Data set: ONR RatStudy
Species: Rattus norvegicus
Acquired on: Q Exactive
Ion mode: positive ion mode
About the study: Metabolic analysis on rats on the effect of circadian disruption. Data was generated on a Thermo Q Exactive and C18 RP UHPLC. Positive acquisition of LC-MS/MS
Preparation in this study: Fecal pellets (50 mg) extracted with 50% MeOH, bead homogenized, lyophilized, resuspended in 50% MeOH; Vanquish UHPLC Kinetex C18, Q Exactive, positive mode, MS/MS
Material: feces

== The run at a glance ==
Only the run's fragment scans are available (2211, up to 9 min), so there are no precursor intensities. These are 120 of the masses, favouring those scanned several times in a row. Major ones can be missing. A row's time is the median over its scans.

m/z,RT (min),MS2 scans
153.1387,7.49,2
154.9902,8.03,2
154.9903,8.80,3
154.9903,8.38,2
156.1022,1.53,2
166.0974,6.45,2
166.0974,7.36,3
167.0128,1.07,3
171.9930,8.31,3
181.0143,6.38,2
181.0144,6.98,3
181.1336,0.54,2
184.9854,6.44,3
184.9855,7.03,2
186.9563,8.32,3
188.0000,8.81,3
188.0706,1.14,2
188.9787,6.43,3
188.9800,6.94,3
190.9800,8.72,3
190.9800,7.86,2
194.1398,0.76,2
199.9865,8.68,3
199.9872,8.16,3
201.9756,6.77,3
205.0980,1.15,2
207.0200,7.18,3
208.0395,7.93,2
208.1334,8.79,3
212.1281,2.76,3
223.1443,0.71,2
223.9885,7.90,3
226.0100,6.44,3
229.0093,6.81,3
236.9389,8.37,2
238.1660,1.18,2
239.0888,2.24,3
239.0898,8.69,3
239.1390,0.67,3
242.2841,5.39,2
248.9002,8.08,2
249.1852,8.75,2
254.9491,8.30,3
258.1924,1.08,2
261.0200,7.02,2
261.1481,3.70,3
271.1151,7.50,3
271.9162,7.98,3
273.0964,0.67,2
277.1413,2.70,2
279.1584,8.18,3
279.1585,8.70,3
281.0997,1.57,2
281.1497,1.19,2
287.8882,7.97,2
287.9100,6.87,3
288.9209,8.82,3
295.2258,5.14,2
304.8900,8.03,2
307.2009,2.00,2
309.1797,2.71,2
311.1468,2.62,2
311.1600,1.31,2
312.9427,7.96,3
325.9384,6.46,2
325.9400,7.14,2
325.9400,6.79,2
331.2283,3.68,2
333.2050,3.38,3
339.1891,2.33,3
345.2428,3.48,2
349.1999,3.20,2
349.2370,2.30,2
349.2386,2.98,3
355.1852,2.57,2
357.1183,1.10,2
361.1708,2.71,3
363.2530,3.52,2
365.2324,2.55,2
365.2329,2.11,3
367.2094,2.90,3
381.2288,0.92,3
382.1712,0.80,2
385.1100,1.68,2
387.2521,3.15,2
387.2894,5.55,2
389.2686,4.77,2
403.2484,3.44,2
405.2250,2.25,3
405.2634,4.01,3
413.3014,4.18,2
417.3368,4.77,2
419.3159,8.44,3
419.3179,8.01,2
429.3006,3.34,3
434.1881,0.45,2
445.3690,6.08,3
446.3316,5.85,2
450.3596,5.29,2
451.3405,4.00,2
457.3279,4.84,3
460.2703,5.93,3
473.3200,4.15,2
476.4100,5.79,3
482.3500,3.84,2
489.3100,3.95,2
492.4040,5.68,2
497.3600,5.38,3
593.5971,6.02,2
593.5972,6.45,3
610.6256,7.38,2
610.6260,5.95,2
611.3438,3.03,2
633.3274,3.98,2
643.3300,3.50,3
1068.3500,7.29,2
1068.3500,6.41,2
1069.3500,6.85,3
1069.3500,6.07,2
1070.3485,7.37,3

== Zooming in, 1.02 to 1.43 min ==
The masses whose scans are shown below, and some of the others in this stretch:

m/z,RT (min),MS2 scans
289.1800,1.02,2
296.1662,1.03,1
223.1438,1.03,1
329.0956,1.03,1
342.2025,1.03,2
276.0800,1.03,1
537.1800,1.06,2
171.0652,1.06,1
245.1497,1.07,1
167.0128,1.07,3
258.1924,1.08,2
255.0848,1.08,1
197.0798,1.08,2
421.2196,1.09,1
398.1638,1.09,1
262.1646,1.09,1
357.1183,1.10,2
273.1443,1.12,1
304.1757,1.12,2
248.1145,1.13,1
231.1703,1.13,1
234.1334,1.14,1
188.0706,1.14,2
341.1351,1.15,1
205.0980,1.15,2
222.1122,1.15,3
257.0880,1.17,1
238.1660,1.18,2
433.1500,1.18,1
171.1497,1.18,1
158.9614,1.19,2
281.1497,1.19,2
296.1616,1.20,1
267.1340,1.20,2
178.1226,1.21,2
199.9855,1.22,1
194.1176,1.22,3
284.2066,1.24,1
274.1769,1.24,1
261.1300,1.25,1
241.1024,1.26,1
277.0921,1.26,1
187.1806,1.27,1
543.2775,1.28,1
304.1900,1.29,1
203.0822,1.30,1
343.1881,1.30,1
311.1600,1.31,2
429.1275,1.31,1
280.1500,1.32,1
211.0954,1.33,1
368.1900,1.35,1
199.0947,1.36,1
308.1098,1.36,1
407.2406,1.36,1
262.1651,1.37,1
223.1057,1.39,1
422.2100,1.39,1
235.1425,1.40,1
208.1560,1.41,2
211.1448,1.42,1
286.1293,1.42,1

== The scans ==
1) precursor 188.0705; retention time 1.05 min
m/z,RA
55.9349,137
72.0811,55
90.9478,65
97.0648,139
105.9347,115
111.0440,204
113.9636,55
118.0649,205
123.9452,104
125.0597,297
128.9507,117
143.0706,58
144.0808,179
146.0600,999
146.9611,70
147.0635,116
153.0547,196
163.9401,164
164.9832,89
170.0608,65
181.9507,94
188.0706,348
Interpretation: The ion is C11H10NO2+.
Assigned peaks:
- 111.0440 C6H7O2+ (C5H3N lost)
- 118.0649 C8H8N+ (C3H2O2 lost)
- 144.0808 C10H10N+ (CO2 lost)
- 146.0600 C9H8NO+ (C2H2O lost)
- 170.0608 C11H8NO+ (H2O lost)
- 188.0706 C11H10NO2+ (precursor)

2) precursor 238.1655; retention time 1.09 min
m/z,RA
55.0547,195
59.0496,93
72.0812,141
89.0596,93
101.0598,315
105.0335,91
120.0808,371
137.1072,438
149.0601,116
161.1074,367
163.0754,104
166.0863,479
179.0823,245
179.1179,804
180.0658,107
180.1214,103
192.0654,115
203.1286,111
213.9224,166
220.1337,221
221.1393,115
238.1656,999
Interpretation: Tentative composition C11H20N5O+.
Structure candidates for C11H19N5O [M+H]+, most likely first:
- Argvalin, CC(C)c1ncc(CCCN=C(N)N)[nH]c1=O 0.48
- other 0.52
Assigned peaks:
- 55.0547 C4H7+
- 59.0496 C3H7O+
- 72.0812 C4H10N+
- 105.0335 C7H5O+
- 120.0808 C8H10N+
- 137.1072 C8H13N2+
- 161.1074 C10H13N2+ (CH7N3O lost)
- 179.1179 C10H15N2O+ (CH5N3 lost)
- 203.1286 C11H15N4+ (H2O + NH3 lost)
- 238.1656 C11H20N5O+ (precursor)

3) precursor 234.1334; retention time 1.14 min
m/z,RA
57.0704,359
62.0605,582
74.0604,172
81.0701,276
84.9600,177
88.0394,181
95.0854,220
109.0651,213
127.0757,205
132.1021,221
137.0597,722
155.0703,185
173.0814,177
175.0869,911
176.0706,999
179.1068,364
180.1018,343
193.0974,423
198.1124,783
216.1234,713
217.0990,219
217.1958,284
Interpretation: Ion C10H20NO5+, likely [M+H]+ of C10H19NO5; structure open.
Assigned peaks:
- 57.0704 C4H9+
- 62.0605 C2H8NO+
- 74.0604 C3H8NO+
- 81.0701 C6H9+
- 88.0394 C3H6NO2+
- 95.0854 C7H11+
- 109.0651 C7H9O+
- 127.0757 C7H11O2+
- 132.1021 C6H14NO2+
- 137.0597 C8H9O2+
- 155.0703 C8H11O3+
- 173.0814 C8H13O4+ (C2H7NO lost)
- 180.1018 C10H14NO2+ (3 H2O lost)
- 198.1124 C10H16NO3+ (2 H2O lost)
- 216.1234 C10H18NO4+ (H2O lost)

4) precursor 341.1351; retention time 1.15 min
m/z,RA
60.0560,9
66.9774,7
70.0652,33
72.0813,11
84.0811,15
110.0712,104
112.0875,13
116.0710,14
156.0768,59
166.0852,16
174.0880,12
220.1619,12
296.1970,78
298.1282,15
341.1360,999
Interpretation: Mass differences fit HNCO to 298.1282. Fragments with one fitting formula: 116.0710 C5H10NO2+, 110.0712 C5H8N3+, 84.0811 C5H10N+, 72.0813 C4H10N+, 70.0652 C4H8N+. Possible markers: 110.0712 (histidine immonium), 70.0652 (proline immonium). No formula scored well. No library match.

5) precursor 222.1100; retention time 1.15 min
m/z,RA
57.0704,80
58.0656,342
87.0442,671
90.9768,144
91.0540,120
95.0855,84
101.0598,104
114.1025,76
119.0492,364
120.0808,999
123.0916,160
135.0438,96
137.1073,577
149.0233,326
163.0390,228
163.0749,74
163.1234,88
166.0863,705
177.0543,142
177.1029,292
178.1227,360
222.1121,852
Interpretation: Tentatively 3-phenyl-2-(propanoylamino)propanoic acid, CCC(=O)NC(Cc1ccccc1)C(=O)O or a related isomer (C12H15NO3, [M+H]+). Likely class: Carboxylic acids and derivatives.
Assigned peaks:
- 57.0704 C4H9+
- 58.0656 C3H8N+
- 87.0442 C4H7O2+
- 91.0540 C7H7+
- 95.0855 C7H11+
- 101.0598 C5H9O2+
- 119.0492 C8H7O+
- 120.0808 C8H10N+
- 135.0438 C8H7O2+ (C4H9NO lost)
- 149.0233 C8H5O3+ (C4H11N lost)
- 163.0390 C9H7O3+ (C3H9N lost)
- 163.0749 C10H11O2+ (C2H5NO lost)
- 166.0863 C9H12NO2+ (C3H4O lost)
- 177.0543 C10H9O3+ (C2H7N lost)
- 178.1227 C11H16NO+ (CO2 lost)
- 222.1121 C12H16NO3+ (precursor)

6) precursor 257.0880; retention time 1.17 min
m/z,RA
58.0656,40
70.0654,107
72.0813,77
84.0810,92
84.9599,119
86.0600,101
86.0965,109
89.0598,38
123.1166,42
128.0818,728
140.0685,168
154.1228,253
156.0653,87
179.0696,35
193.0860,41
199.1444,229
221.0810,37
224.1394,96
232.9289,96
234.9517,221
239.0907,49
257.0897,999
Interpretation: Fragments with one fitting formula: 89.0598 C4H9O2+, 86.0965 C5H12N+, 86.0600 C4H8NO+, 84.0810 C5H10N+, 72.0813 C4H10N+, 70.0654 C4H8N+, 58.0656 C3H8N+. No formula scored well. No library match.

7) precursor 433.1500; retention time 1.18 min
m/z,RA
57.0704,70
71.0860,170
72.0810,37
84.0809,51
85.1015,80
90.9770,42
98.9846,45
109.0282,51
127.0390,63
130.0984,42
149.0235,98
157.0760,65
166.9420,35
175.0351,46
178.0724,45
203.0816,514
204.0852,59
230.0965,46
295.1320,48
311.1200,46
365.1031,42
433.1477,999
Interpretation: Fragments with one fitting formula: 157.0760 C10H9N2+, 85.1015 C6H13+, 84.0809 C5H10N+, 72.0810 C4H10N+, 71.0860 C5H11+, 57.0704 C4H9+. No formula scored well. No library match.

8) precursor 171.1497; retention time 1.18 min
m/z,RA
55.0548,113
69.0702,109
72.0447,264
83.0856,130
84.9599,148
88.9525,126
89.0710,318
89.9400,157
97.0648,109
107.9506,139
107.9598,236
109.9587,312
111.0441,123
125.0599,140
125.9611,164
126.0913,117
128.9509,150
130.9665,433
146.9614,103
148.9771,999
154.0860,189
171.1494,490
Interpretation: Tentative composition C9H19N2O+. Some main peaks are unassigned, so the spectrum may be mixed.

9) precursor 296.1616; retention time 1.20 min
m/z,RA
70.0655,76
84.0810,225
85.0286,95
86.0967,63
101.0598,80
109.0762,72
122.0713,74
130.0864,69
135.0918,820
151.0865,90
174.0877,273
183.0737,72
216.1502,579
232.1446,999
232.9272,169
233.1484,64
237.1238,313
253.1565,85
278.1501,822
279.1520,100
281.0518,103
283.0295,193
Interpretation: Tentative composition C14H22N3O4+.
Assigned peaks:
- 70.0655 C4H8N+
- 84.0810 C5H10N+
- 85.0286 C4H5O2+
- 86.0967 C5H12N+
- 101.0598 C5H9O2+
- 109.0762 C6H9N2+
- 122.0713 C6H8N3+
- 130.0864 C6H12NO2+
- 135.0918 C8H11N2+
- 151.0865 C8H11N2O+
- 174.0877 C6H12N3O3+
- 216.1502 C13H18N3+ (CH4O4 lost)
- 232.1446 C13H18N3O+ (CH2O2 + H2O lost)
- 237.1238 C12H17N2O3+ (C2H5NO lost)
- 278.1501 C14H20N3O3+ (H2O lost)

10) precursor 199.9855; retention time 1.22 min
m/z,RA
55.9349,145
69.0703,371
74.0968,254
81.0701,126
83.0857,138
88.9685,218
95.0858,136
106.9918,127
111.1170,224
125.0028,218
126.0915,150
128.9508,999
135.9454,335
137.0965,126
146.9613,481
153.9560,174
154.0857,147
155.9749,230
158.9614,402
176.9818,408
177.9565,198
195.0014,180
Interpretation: Probably not a sample metabolite as such: iron adduct ion, FeC3H9N2O3Na+. This scan alone may not settle the call.

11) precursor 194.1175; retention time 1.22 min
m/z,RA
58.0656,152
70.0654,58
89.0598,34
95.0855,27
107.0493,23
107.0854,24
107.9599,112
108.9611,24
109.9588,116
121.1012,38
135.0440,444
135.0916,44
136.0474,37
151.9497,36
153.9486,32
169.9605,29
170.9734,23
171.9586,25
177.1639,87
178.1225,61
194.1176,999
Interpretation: Ion C11H16NO2+, likely [M+H]+ of C11H15NO2; structure open.
Assigned peaks:
- 58.0656 C3H8N+
- 70.0654 C4H8N+
- 95.0855 C7H11+ (C4H5NO2 lost)
- 107.0493 C7H7O+ (C4H9NO lost)
- 107.0854 C8H11+ (C3H5NO2 lost)
- 135.0440 C8H7O2+ (C3H9N lost)
- 194.1176 C11H16NO2+ (precursor)

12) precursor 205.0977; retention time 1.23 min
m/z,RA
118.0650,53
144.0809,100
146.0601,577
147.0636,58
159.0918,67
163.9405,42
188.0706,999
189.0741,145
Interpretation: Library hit: Tryptophan; C11H12N2O2; [M+H]+; NC(Cc1c[nH]c2ccccc12)C(=O)O. Could also be O=C(O)CNCc1c[nH]c2ccccc12. Compound class: Organoheterocyclic compounds > Indoles and derivatives.
Assigned peaks:
- 118.0650 C8H8N+ (C3H5NO2 lost)
- 144.0809 C10H10N+ (CH3NO2 lost)
- 146.0601 C9H8NO+ (C2H5NO lost)
- 159.0918 C10H11N2+ (CH2O2 lost)
- 188.0706 C11H10NO2+ (NH3 lost)

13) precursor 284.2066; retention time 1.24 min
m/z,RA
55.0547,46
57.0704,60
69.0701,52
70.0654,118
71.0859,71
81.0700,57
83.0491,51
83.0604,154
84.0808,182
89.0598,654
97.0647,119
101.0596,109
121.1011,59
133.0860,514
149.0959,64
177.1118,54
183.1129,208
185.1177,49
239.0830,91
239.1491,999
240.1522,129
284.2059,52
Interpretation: Ion C12H30NO6+, likely [M+NH4]+ of C12H26O6; structure open. Likely class: Organooxygen compounds. This scan alone may not settle the call.
Structure candidates for C12H26O6 [M+NH4]+, most likely first:
- 3,6,9,12,15-Pentaoxaheptadecan-1-ol, CCOCCOCCOCCOCCOCCO 0.49
- other 0.51
Assigned peaks:
- 55.0547 C4H7+
- 57.0704 C4H9+
- 69.0701 C5H9+
- 71.0859 C5H11+
- 81.0700 C6H9+
- 83.0491 C5H7O+
- 89.0598 C4H9O2+
- 97.0647 C6H9O+
- 101.0596 C5H9O2+
- 133.0860 C6H13O3+
- 149.0959 C10H13O+
- 239.1491 C10H23O6+ (C2H7N lost)
- 284.2059 C12H30NO6+ (precursor)

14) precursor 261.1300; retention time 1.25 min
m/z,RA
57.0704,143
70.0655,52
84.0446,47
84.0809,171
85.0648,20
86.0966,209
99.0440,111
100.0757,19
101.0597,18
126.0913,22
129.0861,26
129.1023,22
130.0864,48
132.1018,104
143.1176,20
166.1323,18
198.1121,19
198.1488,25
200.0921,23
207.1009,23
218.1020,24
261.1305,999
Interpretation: Fragments with one fitting formula: 57.0704 C4H9+. No formula scored well. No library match.

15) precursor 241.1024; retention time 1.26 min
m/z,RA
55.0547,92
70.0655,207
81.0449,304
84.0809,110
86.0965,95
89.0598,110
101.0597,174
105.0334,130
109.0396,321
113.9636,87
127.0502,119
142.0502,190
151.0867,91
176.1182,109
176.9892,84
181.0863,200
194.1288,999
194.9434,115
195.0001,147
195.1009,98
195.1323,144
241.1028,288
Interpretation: Fragments with one fitting formula: 151.0867 C8H11N2O+, 127.0502 C5H7N2O2+, 109.0396 C5H5N2O+, 89.0598 C4H9O2+, 86.0965 C5H12N+, 84.0809 C5H10N+, 81.0449 C4H5N2+, 70.0655 C4H8N+, 55.0547 C4H7+. Possible markers: 70.0655 (proline immonium). No formula scored well. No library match.

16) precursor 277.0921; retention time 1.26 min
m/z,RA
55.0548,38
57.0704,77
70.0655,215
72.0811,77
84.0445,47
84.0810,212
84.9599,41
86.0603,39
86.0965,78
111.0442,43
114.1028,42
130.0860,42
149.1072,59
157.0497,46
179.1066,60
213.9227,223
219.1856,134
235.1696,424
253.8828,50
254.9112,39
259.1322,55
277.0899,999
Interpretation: Fragments with one fitting formula: 111.0442 C6H7O2+, 86.0965 C5H12N+, 86.0603 C4H8NO+, 84.0810 C5H10N+, 84.0445 C4H6NO+, 72.0811 C4H10N+, 70.0655 C4H8N+, 57.0704 C4H9+, 55.0548 C4H7+. Possible markers: 86.0965 (leucine or isoleucine immonium), 84.0810 (lysine or pipecolate immonium), 70.0655 (proline immonium). No formula scored well. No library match.

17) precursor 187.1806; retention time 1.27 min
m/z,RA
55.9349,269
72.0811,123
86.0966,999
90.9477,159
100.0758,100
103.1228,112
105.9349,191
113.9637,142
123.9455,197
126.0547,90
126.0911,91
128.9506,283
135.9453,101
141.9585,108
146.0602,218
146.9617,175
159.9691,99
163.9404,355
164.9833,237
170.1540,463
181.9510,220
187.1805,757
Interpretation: Ion C10H23N2O+, likely [M+H]+ of C10H22N2O; structure open. Some main peaks are unassigned, so the spectrum may be mixed.

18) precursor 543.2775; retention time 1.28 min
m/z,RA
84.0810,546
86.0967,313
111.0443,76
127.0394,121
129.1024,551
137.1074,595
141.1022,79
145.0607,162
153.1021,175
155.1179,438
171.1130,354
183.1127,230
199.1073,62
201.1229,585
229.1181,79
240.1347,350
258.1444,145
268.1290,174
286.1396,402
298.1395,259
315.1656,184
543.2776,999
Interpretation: Fragments with one fitting formula: 171.1130 C8H15N2O2+, 155.1179 C8H15N2O+, 145.0607 C5H9N2O3+, 137.1074 C8H13N2+, 129.1024 C6H13N2O+, 127.0394 C6H7O3+, 111.0443 C6H7O2+, 86.0967 C5H12N+, 84.0810 C5H10N+. Possible markers: 86.0967 (leucine or isoleucine immonium), 84.0810 (lysine or pipecolate immonium). No formula scored well. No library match.

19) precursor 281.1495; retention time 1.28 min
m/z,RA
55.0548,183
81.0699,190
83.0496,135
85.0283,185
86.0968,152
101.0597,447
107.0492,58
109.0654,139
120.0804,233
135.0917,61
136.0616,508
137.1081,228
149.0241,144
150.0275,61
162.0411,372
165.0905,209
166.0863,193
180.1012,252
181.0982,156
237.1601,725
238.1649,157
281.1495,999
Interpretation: Likely Val-Tyr, CC(C)C(N)C(=O)NC(Cc1ccc(O)cc1)C(=O)O or a close isomer (C14H20N2O4, [M+H]+). Likely class: Carboxylic acids and derivatives. This scan alone may not settle the call.
Structure candidates for C14H20N2O4 [M+H]+, most likely first:
- Val-Tyr, CC(C)C(N)C(=O)NC(Cc1ccc(O)cc1)C(=O)O 0.35
- other 0.65
Assigned peaks:
- 55.0548 C4H7+
- 81.0699 C6H9+
- 83.0496 C5H7O+
- 85.0283 C4H5O2+
- 86.0968 C5H12N+
- 101.0597 C5H9O2+
- 107.0492 C7H7O+
- 109.0654 C7H9O+
- 120.0804 C8H10N+
- 135.0917 C8H11N2+
- 137.1081 C8H13N2+
- 149.0241 C8H5O3+
- 165.0905 C10H13O2+
- 166.0863 C9H12NO2+
- 180.1012 C10H14NO2+
- 237.1601 C13H21N2O2+ (CO2 lost)
- 281.1495 C14H21N2O4+ (precursor)

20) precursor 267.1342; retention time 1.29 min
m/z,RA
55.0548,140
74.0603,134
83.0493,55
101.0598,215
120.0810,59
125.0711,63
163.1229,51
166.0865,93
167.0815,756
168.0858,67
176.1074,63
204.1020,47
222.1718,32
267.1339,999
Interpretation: Tentatively H-Thr-Phe-OH, CC(O)C(N)C(=O)NC(Cc1ccccc1)C(=O)O or a related isomer (C13H18N2O4, [M+H]+). Likely class: Carboxylic acids and derivatives.
Assigned peaks:
- 55.0548 C4H7+
- 74.0603 C3H8NO+
- 83.0493 C5H7O+
- 101.0598 C5H9O2+
- 120.0810 C8H10N+
- 125.0711 C6H9N2O+
- 163.1229 C10H15N2+
- 166.0865 C9H12NO2+
- 167.0815 C8H11N2O2+
- 176.1074 C11H14NO+ (C2H5NO3 lost)
- 204.1020 C12H14NO2+ (CH5NO2 lost)
- 267.1339 C13H19N2O4+ (precursor)

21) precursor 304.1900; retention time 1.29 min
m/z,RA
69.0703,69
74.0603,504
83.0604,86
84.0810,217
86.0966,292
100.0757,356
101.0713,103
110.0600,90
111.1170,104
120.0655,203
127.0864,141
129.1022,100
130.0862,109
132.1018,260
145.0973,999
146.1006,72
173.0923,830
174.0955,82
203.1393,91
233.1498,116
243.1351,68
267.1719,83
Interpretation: Tentative composition C18H26NO3+. This scan alone may not settle the call.

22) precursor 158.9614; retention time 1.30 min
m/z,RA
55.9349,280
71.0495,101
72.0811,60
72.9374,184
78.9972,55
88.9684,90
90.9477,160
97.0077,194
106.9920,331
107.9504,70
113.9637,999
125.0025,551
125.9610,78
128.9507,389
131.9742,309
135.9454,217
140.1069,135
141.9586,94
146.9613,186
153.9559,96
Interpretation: Likely salt cluster ion.

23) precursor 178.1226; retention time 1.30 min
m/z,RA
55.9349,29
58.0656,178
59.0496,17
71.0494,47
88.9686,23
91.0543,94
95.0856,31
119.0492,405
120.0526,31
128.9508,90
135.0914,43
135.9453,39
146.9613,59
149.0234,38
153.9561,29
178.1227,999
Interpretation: Tentatively trimethyl(phenacyl)azanium, C[N+](C)(C)CC(=O)c1ccccc1 or a related isomer (C11H16NO, [M]+).
Structure candidates for C11H16NO [M]+, most likely first:
- trimethyl(phenacyl)azanium, C[N+](C)(C)CC(=O)c1ccccc1 0.36
- other 0.64
Assigned peaks:
- 58.0656 C3H8N+
- 59.0496 C3H7O+
- 71.0494 C4H7O+
- 91.0543 C7H7+ (C4H9NO lost)
- 95.0856 C7H11+ (C4H5NO lost)
- 119.0492 C8H7O+ (C3H9N lost)
- 178.1227 C11H16NO+ (precursor)

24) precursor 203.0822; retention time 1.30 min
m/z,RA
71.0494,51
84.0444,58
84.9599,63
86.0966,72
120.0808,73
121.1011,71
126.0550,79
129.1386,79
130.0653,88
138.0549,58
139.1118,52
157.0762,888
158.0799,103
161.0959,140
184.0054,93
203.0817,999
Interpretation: Ion C11H11N2O2+, likely [M+H]+ of C11H10N2O2; structure open. This scan alone may not settle the call.
Assigned peaks:
- 71.0494 C4H7O+
- 84.0444 C4H6NO+
- 120.0808 C8H10N+ (C3HNO2 lost)
- 126.0550 C6H8NO2+ (C5H3N lost)
- 130.0653 C9H8N+ (C2H3NO2 lost)
- 138.0549 C7H8NO2+ (C4H3N lost)
- 157.0762 C10H9N2+ (CH2O2 lost)
- 203.0817 C11H11N2O2+ (precursor)

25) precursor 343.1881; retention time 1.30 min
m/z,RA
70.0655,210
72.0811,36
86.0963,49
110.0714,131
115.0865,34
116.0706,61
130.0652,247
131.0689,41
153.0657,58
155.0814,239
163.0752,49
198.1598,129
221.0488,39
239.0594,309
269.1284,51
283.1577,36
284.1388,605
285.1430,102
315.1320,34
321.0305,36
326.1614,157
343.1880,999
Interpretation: Ion C17H23N6O2+, likely [M+H]+ of C17H22N6O2; structure open. This scan alone may not settle the call.
Structure candidates for C17H22N6O2 [M+H]+, most likely first:
- NC(N)=NCCCC1NC(=O)C(Cc2c[nH]c3ccccc23)NC1=O 0.40
- other 0.60
Assigned peaks:
- 70.0655 C4H8N+
- 72.0811 C4H10N+
- 86.0963 C5H12N+
- 110.0714 C5H8N3+
- 115.0865 C5H11N2O+
- 116.0706 C5H10NO2+
- 130.0652 C9H8N+
- 153.0657 C7H9N2O2+
- 155.0814 C7H11N2O2+
- 163.0752 C10H11O2+
- 284.1388 C16H18N3O2+ (CH5N3 lost)
- 326.1614 C17H20N5O2+ (NH3 lost)
- 343.1880 C17H23N6O2+ (precursor)

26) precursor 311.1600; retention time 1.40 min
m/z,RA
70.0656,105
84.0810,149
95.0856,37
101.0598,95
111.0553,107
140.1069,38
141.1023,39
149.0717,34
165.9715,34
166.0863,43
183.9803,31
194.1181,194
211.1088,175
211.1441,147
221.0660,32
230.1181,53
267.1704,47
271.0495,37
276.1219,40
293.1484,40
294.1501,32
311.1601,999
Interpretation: Tentative composition C15H23N2O5+.
Assigned peaks:
- 70.0656 C4H8N+
- 84.0810 C5H10N+
- 95.0856 C7H11+
- 101.0598 C5H9O2+
- 111.0553 C5H7N2O+
- 140.1069 C8H14NO+
- 141.1023 C7H13N2O+
- 149.0717 C8H9N2O+
- 166.0863 C9H12NO2+
- 194.1181 C11H16NO2+
- 211.1088 C10H15N2O3+
- 211.1441 C11H19N2O2+
- 230.1181 C14H16NO2+
- 267.1704 C14H23N2O3+ (CO2 lost)
- 276.1219 C15H18NO4+ (H2O + NH3 lost)
- 293.1484 C15H21N2O4+ (H2O lost)
- 311.1601 C15H23N2O5+ (precursor)

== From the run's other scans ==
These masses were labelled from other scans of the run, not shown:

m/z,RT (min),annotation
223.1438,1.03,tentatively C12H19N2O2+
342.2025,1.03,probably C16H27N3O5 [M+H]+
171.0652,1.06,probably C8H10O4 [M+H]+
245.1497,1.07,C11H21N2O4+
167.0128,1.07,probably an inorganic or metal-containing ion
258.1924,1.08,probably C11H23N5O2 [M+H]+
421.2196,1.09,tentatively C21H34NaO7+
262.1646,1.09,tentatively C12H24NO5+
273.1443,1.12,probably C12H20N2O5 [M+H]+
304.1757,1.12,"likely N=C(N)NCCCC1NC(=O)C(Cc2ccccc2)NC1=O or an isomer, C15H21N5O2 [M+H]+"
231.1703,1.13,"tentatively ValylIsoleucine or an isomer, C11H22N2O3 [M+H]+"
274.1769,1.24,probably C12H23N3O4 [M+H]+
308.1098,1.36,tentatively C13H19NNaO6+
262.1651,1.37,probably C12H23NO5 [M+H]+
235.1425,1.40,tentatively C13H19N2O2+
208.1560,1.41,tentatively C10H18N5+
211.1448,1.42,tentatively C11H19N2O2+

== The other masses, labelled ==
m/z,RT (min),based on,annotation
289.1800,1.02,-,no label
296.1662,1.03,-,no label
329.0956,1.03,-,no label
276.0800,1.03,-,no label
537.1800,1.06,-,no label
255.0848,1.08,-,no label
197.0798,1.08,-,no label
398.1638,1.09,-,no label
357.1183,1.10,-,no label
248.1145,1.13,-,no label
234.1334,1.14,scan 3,probably C10H19NO5 [M+H]+
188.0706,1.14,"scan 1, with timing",probably [M+H-NH3]+ of the molecule that gives 205.0980 (putatively Tryptophan or an isomer)
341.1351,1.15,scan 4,no label
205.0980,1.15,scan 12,"putatively Tryptophan or an isomer, C11H12N2O2 [M+H]+"
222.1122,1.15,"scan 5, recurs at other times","tentatively 3-phenyl-2-(propanoylamino)propanoic acid or an isomer, C12H15NO3 [M+H]+ (perhaps background, or a peak's tail)"
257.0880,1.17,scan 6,no label
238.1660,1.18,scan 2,tentatively C11H20N5O+
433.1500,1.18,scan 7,no label
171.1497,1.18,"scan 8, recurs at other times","tentatively C9H19N2O+ (the spectrum may be mixed) (perhaps background, or a peak's tail)"
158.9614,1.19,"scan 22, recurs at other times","probably a salt cluster ion (perhaps background, or a peak's tail)"
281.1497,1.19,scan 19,"likely Val-Tyr or an isomer, C14H20N2O4 [M+H]+"
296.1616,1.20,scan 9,tentatively C14H22N3O4+
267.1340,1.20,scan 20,"tentatively H-Thr-Phe-OH or an isomer, C13H18N2O4 [M+H]+"
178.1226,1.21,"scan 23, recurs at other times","tentatively trimethyl(phenacyl)azanium or an isomer, C11H16NO [M]+ (perhaps background, or a peak's tail)"
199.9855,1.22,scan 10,probably an iron adduct ion
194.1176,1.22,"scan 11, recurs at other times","probably C11H15NO2 [M+H]+ (perhaps background, or a peak's tail)"
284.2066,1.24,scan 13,probably C12H26O6 [M+NH4]+
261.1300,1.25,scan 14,no label
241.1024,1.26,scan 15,no label
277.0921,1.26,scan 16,no label
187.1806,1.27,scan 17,probably C10H22N2O [M+H]+ (the spectrum may be mixed)
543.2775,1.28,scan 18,no label
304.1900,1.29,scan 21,tentatively C18H26NO3+
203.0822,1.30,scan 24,probably C11H10N2O2 [M+H]+
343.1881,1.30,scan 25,probably C17H22N6O2 [M+H]+
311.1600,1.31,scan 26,tentatively C15H23N2O5+
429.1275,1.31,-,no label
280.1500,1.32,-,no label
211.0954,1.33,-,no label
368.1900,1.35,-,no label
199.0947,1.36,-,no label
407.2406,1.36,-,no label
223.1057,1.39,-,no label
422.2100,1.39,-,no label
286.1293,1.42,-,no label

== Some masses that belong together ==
- At 1.15 min, 2 masses probably come from one molecule, putatively Tryptophan or an isomer (C11H12N2O2): 205.0980 [M+H]+ and 188.0706 [M+H-NH3]+.